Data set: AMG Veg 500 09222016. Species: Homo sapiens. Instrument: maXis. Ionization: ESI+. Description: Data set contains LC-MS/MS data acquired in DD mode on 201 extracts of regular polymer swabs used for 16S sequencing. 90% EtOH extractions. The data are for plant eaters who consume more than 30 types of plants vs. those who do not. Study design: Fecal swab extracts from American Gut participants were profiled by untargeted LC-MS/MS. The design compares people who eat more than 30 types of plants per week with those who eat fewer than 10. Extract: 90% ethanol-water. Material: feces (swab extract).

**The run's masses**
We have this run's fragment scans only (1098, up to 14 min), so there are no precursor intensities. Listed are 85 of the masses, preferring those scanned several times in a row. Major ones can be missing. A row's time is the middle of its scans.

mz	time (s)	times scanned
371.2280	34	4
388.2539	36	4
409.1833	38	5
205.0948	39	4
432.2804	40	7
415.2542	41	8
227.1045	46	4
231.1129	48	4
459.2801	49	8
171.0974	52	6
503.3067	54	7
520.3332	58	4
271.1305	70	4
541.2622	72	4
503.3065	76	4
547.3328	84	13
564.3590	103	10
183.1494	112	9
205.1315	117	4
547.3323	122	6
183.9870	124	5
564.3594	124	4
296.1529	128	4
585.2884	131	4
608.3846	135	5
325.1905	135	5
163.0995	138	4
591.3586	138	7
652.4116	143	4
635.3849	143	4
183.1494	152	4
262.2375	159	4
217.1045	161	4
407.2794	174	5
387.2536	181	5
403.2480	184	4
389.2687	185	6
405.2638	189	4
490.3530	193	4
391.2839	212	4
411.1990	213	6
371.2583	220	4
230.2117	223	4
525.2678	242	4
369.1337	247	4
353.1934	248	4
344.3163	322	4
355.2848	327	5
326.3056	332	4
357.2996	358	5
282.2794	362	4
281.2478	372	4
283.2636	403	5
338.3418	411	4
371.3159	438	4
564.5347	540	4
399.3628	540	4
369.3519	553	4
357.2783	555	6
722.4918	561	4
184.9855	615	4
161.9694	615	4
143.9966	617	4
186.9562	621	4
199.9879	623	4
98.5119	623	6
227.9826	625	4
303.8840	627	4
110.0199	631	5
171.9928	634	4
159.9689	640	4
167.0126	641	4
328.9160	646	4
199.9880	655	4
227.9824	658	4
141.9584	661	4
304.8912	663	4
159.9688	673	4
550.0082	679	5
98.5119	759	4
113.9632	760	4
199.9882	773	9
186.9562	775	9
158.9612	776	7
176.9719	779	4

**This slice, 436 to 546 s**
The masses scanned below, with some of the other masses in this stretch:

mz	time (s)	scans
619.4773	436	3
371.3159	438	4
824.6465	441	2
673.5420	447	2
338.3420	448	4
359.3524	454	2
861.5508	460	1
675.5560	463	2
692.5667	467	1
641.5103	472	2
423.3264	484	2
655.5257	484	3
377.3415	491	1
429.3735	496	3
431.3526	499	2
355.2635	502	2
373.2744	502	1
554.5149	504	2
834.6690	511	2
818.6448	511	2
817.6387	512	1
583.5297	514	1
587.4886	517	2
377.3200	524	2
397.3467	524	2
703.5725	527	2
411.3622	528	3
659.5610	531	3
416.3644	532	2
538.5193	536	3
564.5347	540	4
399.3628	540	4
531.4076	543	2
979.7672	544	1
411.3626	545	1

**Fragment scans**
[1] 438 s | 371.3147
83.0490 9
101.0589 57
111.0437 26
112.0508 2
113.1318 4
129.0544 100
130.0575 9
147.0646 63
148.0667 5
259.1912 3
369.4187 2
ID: Formula C22H42O4, ion [M+H]+. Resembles Di(2-ethylhexyl) adipate (CCCCC(CC)COC(=O)CCCCC(=O)OCC(CC)CCCC) but not peak for peak; possibly an isomer.
Peak formulas, by exact mass: 259.1912 = C14H27O4+ | 147.0646 = C6H11O4+ | 129.0544 = C6H9O3+ | 111.0437 = C6H7O2+ | 101.0589 = C5H9O2+ | 83.0490 = C5H7O+

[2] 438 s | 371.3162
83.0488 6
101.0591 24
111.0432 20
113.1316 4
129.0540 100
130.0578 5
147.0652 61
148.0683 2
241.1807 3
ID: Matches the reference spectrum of Di(2-ethylhexyl) adipate. Formula C22H42O4, ion [M+H]+, structure CCCCC(CC)COC(=O)CCCCC(=O)OCC(CC)CCCC.
Peak formulas, by exact mass: 241.1807 = C14H25O3+ (piece *C(=O)CCCCC(=O)OCC(CC)CCCC) | 147.0652 = C6H11O4+ | 129.0540 = C6H9O3+ | 111.0432 = C6H7O2+ | 101.0591 = C5H9O2+

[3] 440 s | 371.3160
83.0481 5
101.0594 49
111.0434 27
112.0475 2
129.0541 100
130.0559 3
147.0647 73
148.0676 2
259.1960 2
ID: [M+H]+ of C22H42O4. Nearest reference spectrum Di(2-ethylhexyl) adipate, CCCCC(CC)COC(=O)CCCCC(=O)OCC(CC)CCCC; the fit is partial, so an isomer is as likely. (Lipids and lipid-like molecules > Fatty Acyls).
Peak formulas, by exact mass: 147.0647 = C6H11O4+ | 129.0541 = C6H9O3+ | 111.0434 = C6H7O2+ | 101.0594 = C5H9O2+

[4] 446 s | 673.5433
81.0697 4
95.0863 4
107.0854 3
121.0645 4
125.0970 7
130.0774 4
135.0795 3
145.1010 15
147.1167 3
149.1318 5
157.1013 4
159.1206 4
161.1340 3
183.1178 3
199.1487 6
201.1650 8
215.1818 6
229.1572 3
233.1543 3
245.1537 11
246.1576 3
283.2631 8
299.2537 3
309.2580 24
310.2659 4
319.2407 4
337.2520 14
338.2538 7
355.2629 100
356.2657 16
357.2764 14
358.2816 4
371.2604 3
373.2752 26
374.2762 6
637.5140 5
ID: Likely formula C42H72O6 ([M+H]+, ion C42H73O6+).
Structure candidates for C42H72O6 [M+H]+, most likely first: 0.09 CCCCCCC(O)CCCCCCCCCCC(=O)OC1CCC2(C)C(CCC3C2CC(=O)C2(C)C(C(C)CCC(=O)O)CCC32)C1 (in silico) | 0.07 CCCCCCCCC=CCCCCCCCC(=O)OC1CCC2(C)C(C1)CC(O)C1C2CC(O)C2(C)C(C(C)CCC(=O)O)CCC12 | 0.84 something else
Peak formulas, by exact mass: 373.2752 = C24H37O3+ | 355.2629 = C24H35O2+ | 337.2520 = C24H33O+ | 319.2407 = C24H31+ | 309.2580 = C23H33+ | 283.2631 = C18H35O2+ | 245.1537 = C16H21O2+ | 199.1487 = C15H19+ | 157.1013 = C12H13+ | 149.1318 = C11H17+ | 145.1010 = C11H13+ | 81.0697 = C6H9+

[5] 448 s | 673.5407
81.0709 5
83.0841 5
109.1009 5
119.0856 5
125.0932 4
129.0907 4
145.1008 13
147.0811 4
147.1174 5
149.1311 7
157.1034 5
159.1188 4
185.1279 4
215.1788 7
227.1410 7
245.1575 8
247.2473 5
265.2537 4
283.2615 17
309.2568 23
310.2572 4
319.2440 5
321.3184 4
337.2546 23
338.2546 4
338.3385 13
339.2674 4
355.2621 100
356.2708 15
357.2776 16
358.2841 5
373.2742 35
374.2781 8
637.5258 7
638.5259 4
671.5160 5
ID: Likely formula C42H72O6 ([M+H]+, ion C42H73O6+). Class: Steroids and steroid derivatives.
Structure candidates for C42H72O6 [M+H]+, most likely first: 0.09 CCCCCCC(O)CCCCCCCCCCC(=O)OC1CCC2(C)C(CCC3C2CC(=O)C2(C)C(C(C)CCC(=O)O)CCC32)C1 (in silico) | 0.07 CCCCCCCCC=CCCCCCCCC(=O)OC1CCC2(C)C(C1)CC(O)C1C2CC(O)C2(C)C(C(C)CCC(=O)O)CCC12 | 0.84 something else
Peak formulas, by exact mass: 373.2742 = C24H37O3+ | 357.2776 = C24H37O2+ | 356.2708 = C24H36O2+• | 355.2621 = C24H35O2+ | 339.2674 = C24H35O+ | 309.2568 = C23H33+ | 283.2615 = C18H35O2+ | 265.2537 = C18H33O+ | 215.1788 = C16H23+ | 147.1174 = C11H15+ | 145.1008 = C11H13+ | 129.0907 = C7H13O2+ | 119.0856 = C9H11+ | 109.1009 = C8H13+

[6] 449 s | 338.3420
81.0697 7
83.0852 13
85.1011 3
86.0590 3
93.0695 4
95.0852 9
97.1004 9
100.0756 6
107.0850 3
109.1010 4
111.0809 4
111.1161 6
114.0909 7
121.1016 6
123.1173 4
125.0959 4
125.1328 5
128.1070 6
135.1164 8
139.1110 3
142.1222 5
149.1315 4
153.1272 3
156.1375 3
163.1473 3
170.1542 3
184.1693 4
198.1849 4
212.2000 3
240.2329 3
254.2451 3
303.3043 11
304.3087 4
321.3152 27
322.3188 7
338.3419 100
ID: Lipid FA 22:1 amide (C22H43NO, [M+H]+), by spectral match. Belongs to fatty acid amide.
Peak formulas, by exact mass: 338.3419 = C22H44NO+ precursor | 321.3152 = C22H41O+ (NH3 lost) | 303.3043 = C22H39+ (H2O + NH3 lost) | 240.2329 = C15H30NO+ (C7H14 lost) | 212.2000 = C13H26NO+ | 198.1849 = C12H24NO+ | 184.1693 = C11H22NO+ | 170.1542 = C10H20NO+ | 163.1473 = C12H19+ | 156.1375 = C9H18NO+ | 153.1272 = C10H17O+ | 149.1315 = C11H17+ | 142.1222 = C8H16NO+ | 139.1110 = C9H15O+ | 135.1164 = C10H15+ | 128.1070 = C7H14NO+ | 125.1328 = C9H17+ | 125.0959 = C8H13O+ | 123.1173 = C9H15+ | 121.1016 = C9H13+ | 114.0909 = C6H12NO+ | 111.1161 = C8H15+ | 111.0809 = C7H11O+ | 109.1010 = C8H13+ | 107.0850 = C8H11+ | 100.0756 = C5H10NO+ | 97.1004 = C7H13+ | 95.0852 = C7H11+ | 93.0695 = C7H9+ | 86.0590 = C4H8NO+ | 85.1011 = C6H13+ | 83.0852 = C6H11+ | 81.0697 = C6H9+

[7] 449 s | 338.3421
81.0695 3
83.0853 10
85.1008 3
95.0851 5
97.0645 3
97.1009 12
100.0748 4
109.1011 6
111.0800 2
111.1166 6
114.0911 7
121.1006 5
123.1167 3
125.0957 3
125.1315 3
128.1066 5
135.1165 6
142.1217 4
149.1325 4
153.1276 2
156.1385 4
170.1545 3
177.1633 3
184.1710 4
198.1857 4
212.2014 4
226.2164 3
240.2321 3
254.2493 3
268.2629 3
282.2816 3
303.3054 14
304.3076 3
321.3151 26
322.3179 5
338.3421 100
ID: FA 22:1 amide, C22H43NO, [M+H]+ (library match). The chain is known only by its carbons and double bonds.
Peak formulas, by exact mass: 338.3421 = C22H44NO+ precursor | 321.3151 = C22H41O+ (NH3 lost) | 303.3054 = C22H39+ (H2O + NH3 lost) | 268.2629 = C17H34NO+ (C5H10 lost) | 240.2321 = C15H30NO+ (C7H14 lost) | 226.2164 = C14H28NO+ | 212.2014 = C13H26NO+ | 198.1857 = C12H24NO+ | 177.1633 = C13H21+ | 170.1545 = C10H20NO+ | 156.1385 = C9H18NO+ | 153.1276 = C10H17O+ | 149.1325 = C11H17+ | 142.1217 = C8H16NO+ | 135.1165 = C10H15+ | 128.1066 = C7H14NO+ | 125.1315 = C9H17+ | 125.0957 = C8H13O+ | 123.1167 = C9H15+ | 121.1006 = C9H13+ | 114.0911 = C6H12NO+ | 111.1166 = C8H15+ | 111.0800 = C7H11O+ | 109.1011 = C8H13+ | 100.0748 = C5H10NO+ | 97.1009 = C7H13+ | 97.0645 = C6H9O+ | 95.0851 = C7H11+ | 85.1008 = C6H13+ | 83.0853 = C6H11+ | 81.0695 = C6H9+

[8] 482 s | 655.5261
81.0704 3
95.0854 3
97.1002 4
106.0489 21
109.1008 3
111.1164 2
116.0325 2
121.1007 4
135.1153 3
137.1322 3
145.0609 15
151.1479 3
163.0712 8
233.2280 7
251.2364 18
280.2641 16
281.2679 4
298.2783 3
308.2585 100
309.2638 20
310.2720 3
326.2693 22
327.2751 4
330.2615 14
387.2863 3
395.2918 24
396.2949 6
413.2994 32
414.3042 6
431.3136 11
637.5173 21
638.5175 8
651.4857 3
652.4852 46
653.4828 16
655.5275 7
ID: Likely formula C37H70N2O7 ([M+H]+, ion C37H71N2O7+). Class: Carboxylic acids and derivatives.
Structure candidates for C37H70N2O7 [M+H]+, most likely first: 0.45 CC(C)CCCCCCCCCCCC(=O)OC(CCCCCCCCCCCC(C)C)CC(=O)NCC(=O)NC(CO)C(=O)O | 0.07 NAGlySer 15:0/17:0, CCCCCCCCCCCCCCC(=O)OC(CCCCCCCC)CCCCCCCC(=O)NCC(=O)NC(CO)C(=O)O | 0.48 something else
Peak formulas, by exact mass: 655.5275 = C37H71N2O7+ precursor | 637.5173 = C37H69N2O6+ (H2O lost) | 413.2994 = C22H41N2O5+ | 395.2918 = C22H39N2O4+ | 326.2693 = C19H36NO3+ | 308.2585 = C19H34NO2+ | 280.2641 = C18H34NO+ | 251.2364 = C17H31O+ | 163.0712 = C5H11N2O4+ | 145.0609 = C5H9N2O3+ | 106.0489 = C3H8NO3+ | 97.1002 = C7H13+

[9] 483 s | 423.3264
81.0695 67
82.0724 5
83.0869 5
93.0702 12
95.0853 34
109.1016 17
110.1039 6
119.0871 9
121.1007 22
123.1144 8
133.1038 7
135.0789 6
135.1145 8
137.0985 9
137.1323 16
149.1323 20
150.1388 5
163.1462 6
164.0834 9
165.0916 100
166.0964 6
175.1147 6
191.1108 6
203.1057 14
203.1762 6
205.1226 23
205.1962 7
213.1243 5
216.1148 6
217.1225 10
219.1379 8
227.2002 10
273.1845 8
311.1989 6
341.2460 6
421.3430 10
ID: Ion formula C29H43O2+; adduct and structure open. Class: Prenol lipids.
Peak formulas, by exact mass: 341.2460 = C23H33O2+ (C6H10 lost) | 311.1989 = C21H27O2+ | 273.1845 = C18H25O2+ | 227.2002 = C14H27O2+ | 219.1379 = C14H19O2+ | 217.1225 = C14H17O2+ | 205.1226 = C13H17O2+ | 203.1057 = C13H15O2+ | 165.0916 = C10H13O2+ | 149.1323 = C11H17+ | 137.1323 = C10H17+ | 121.1007 = C9H13+ | 109.1016 = C8H13+ | 95.0853 = C7H11+ | 93.0702 = C7H9+ | 81.0695 = C6H9+

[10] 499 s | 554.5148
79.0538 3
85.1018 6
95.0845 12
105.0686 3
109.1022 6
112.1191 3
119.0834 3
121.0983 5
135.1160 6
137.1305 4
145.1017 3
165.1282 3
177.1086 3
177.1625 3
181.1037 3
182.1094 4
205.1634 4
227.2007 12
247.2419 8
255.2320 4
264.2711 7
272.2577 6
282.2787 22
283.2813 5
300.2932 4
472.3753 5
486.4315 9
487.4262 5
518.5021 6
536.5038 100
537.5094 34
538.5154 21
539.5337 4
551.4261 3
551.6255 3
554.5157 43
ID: Likely formula C34H67NO4 ([M+H]+, ion C34H68NO4+). Class: Sphingolipids.
Peak formulas, by exact mass: 554.5157 = C34H68NO4+ precursor | 536.5038 = C34H66NO3+ (H2O lost) | 282.2787 = C18H36NO+ | 272.2577 = C16H34NO2+ | 247.2419 = C18H31+ | 227.2007 = C14H27O2+ | 135.1160 = C10H15+ | 95.0845 = C7H11+ | 85.1018 = C6H13+

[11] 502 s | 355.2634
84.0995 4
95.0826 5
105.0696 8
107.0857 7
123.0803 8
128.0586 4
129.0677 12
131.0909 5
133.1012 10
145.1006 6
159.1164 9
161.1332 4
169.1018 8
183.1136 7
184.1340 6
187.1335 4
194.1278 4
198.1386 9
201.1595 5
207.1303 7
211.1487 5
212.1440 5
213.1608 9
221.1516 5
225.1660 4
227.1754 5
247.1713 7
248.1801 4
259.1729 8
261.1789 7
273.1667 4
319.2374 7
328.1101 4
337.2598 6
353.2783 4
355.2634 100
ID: Best ion formula, uncertain: C24H35O2+.

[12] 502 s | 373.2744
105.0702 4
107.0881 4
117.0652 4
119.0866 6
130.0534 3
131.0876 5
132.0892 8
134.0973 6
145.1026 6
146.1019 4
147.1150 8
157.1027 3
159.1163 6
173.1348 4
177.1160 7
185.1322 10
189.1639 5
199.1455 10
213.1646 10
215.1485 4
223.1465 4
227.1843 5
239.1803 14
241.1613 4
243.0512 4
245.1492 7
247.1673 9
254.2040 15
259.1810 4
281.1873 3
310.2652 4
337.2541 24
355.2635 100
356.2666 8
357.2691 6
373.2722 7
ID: Ion formula C24H37O3+; adduct and structure open.
Peak formulas, by exact mass: 373.2722 = C24H37O3+ precursor | 355.2635 = C24H35O2+ (H2O lost) | 239.1803 = C18H23+ | 213.1646 = C16H21+ | 189.1639 = C14H21+ | 185.1322 = C14H17+ | 159.1163 = C12H15+

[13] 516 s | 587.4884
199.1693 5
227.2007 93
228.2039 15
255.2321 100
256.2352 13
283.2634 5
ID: Best ion formula, uncertain: C34H67O7+.
Peak formulas, by exact mass: 283.2634 = C18H35O2+ | 255.2321 = C16H31O2+ | 227.2007 = C14H27O2+ | 199.1693 = C12H23O2+

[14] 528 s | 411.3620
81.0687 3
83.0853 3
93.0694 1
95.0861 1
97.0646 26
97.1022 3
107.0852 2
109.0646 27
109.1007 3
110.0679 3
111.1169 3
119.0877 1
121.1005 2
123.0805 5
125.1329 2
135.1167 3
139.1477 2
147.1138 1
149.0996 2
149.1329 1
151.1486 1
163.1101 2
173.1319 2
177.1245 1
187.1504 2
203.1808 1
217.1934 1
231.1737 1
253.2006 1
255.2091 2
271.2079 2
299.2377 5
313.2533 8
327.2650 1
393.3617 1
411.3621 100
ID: Likely formula C29H46O ([M+H]+, ion C29H47O+). Class: Steroids and steroid derivatives.
Structure candidates for C29H46O [M+H]+, most likely first: 0.21 Stigmasta-4,22-dien-3-one, CCC(C=CC(C)C1CCC2C3CCC4=CC(=O)CCC4(C)C3CCC12C)C(C)C | 0.03 C=C(CCC(C)C1CCC2C3CCC4=CC(=O)CCC4(C)C3CCC12C)C(C)CC | 0.76 something else
Peak formulas, by exact mass: 411.3621 = C29H47O+ precursor | 313.2533 = C22H33O+ (C7H14 lost) | 299.2377 = C21H31O+ | 231.1737 = C16H23O+ | 173.1319 = C13H17+ | 151.1486 = C11H19+ | 149.1329 = C11H17+ | 139.1477 = C10H19+ | 135.1167 = C10H15+ | 125.1329 = C9H17+ | 123.0805 = C8H11O+ | 121.1005 = C9H13+ | 111.1169 = C8H15+ | 109.1007 = C8H13+ | 109.0646 = C7H9O+ | 107.0852 = C8H11+ | 97.0646 = C6H9O+ | 95.0861 = C7H11+ | 93.0694 = C7H9+ | 83.0853 = C6H11+

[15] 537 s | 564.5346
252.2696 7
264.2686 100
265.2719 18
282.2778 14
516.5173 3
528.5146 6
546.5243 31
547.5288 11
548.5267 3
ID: ceramide; Cer 18:1;O2/18:1; C36H69NO3; [M+H]+.
Peak formulas, by exact mass: 546.5243 = C36H68NO2+ (H2O lost) | 528.5146 = C36H66NO+ (2 H2O lost) | 282.2778 = C18H36NO+ | 264.2686 = C18H34N+ | 252.2696 = C17H34N+

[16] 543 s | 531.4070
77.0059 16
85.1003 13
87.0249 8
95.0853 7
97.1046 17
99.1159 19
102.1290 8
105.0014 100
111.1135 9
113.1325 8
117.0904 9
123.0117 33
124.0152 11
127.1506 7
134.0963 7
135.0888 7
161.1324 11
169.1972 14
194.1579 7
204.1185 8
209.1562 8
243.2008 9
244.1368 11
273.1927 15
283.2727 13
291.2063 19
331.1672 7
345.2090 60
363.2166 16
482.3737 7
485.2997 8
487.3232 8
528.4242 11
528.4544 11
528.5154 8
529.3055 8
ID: Likely formula C30H58O5S ([M+H]+, ion C30H59O5S+). Class: Carboxylic acids and derivatives.
Structure candidates for C30H58O5S [M+H]+, most likely first: 0.23 Didodecyl 3,3'-sulphinylbispropionate, CCCCCCCCCCCCOC(=O)CC[S+]([O-])CCC(=O)OCCCCCCCCCCCC | 0.09 CCCCCCCCCCCCOC(=O)CCSCCC(=O)OCCCCCCC(O)CCCCC | 0.68 something else
Peak formulas, by exact mass: 345.2090 = C18H33O4S+ | 161.1324 = C12H17+ | 123.0117 = C3H7O3S+ | 117.0904 = C6H13O2+ | 113.1325 = C8H17+ | 105.0014 = C3H5O2S+ | 99.1159 = C7H15+ | 95.0853 = C7H11+ | 85.1003 = C6H13+ | 77.0059 = C2H5OS+

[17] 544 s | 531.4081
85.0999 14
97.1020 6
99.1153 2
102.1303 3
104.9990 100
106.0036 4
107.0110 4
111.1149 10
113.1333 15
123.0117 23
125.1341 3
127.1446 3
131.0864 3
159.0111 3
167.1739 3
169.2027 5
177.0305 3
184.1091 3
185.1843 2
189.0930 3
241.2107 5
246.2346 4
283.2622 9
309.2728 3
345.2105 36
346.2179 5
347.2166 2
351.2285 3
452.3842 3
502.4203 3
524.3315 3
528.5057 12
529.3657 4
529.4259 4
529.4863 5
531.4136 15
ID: Ion formula C30H59O5S+; adduct and structure open. A better scan would help confirm this.

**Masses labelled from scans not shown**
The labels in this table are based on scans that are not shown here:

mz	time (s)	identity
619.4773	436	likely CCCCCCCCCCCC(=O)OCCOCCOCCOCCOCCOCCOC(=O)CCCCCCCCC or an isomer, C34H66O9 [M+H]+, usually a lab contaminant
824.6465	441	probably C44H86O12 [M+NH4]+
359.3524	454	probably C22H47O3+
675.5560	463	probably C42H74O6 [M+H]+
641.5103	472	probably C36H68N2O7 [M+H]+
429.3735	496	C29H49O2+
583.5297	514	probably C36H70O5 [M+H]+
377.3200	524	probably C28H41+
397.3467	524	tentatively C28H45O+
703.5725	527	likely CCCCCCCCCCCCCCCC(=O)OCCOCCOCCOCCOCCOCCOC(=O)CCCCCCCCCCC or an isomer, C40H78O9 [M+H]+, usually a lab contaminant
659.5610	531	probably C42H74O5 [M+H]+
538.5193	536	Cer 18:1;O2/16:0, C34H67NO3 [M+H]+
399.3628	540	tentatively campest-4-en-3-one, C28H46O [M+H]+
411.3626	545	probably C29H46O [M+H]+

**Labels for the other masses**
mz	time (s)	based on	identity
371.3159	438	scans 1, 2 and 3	putatively Di(2-ethylhexyl) adipate, C22H42O4 [M+H]+, usually a lab contaminant
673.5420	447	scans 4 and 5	probably C42H72O6 [M+H]+
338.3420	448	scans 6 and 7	putatively FA 22:1 amide, C22H43NO [M+H]+, usually a lab contaminant
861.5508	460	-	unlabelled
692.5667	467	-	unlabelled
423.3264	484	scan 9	C29H43O2+
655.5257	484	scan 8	probably C37H70N2O7 [M+H]+
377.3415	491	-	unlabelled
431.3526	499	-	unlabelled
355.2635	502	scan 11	tentatively C24H35O2+
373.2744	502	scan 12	C24H37O3+
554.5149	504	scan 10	probably C34H67NO4 [M+H]+
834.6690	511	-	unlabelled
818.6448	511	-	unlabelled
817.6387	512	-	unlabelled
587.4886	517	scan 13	tentatively C34H67O7+
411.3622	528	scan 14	probably C29H46O [M+H]+
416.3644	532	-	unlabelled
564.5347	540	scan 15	Cer 18:1;O2/18:1, C36H69NO3 [M+H]+
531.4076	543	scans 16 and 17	probably C30H58O5S [M+H]+
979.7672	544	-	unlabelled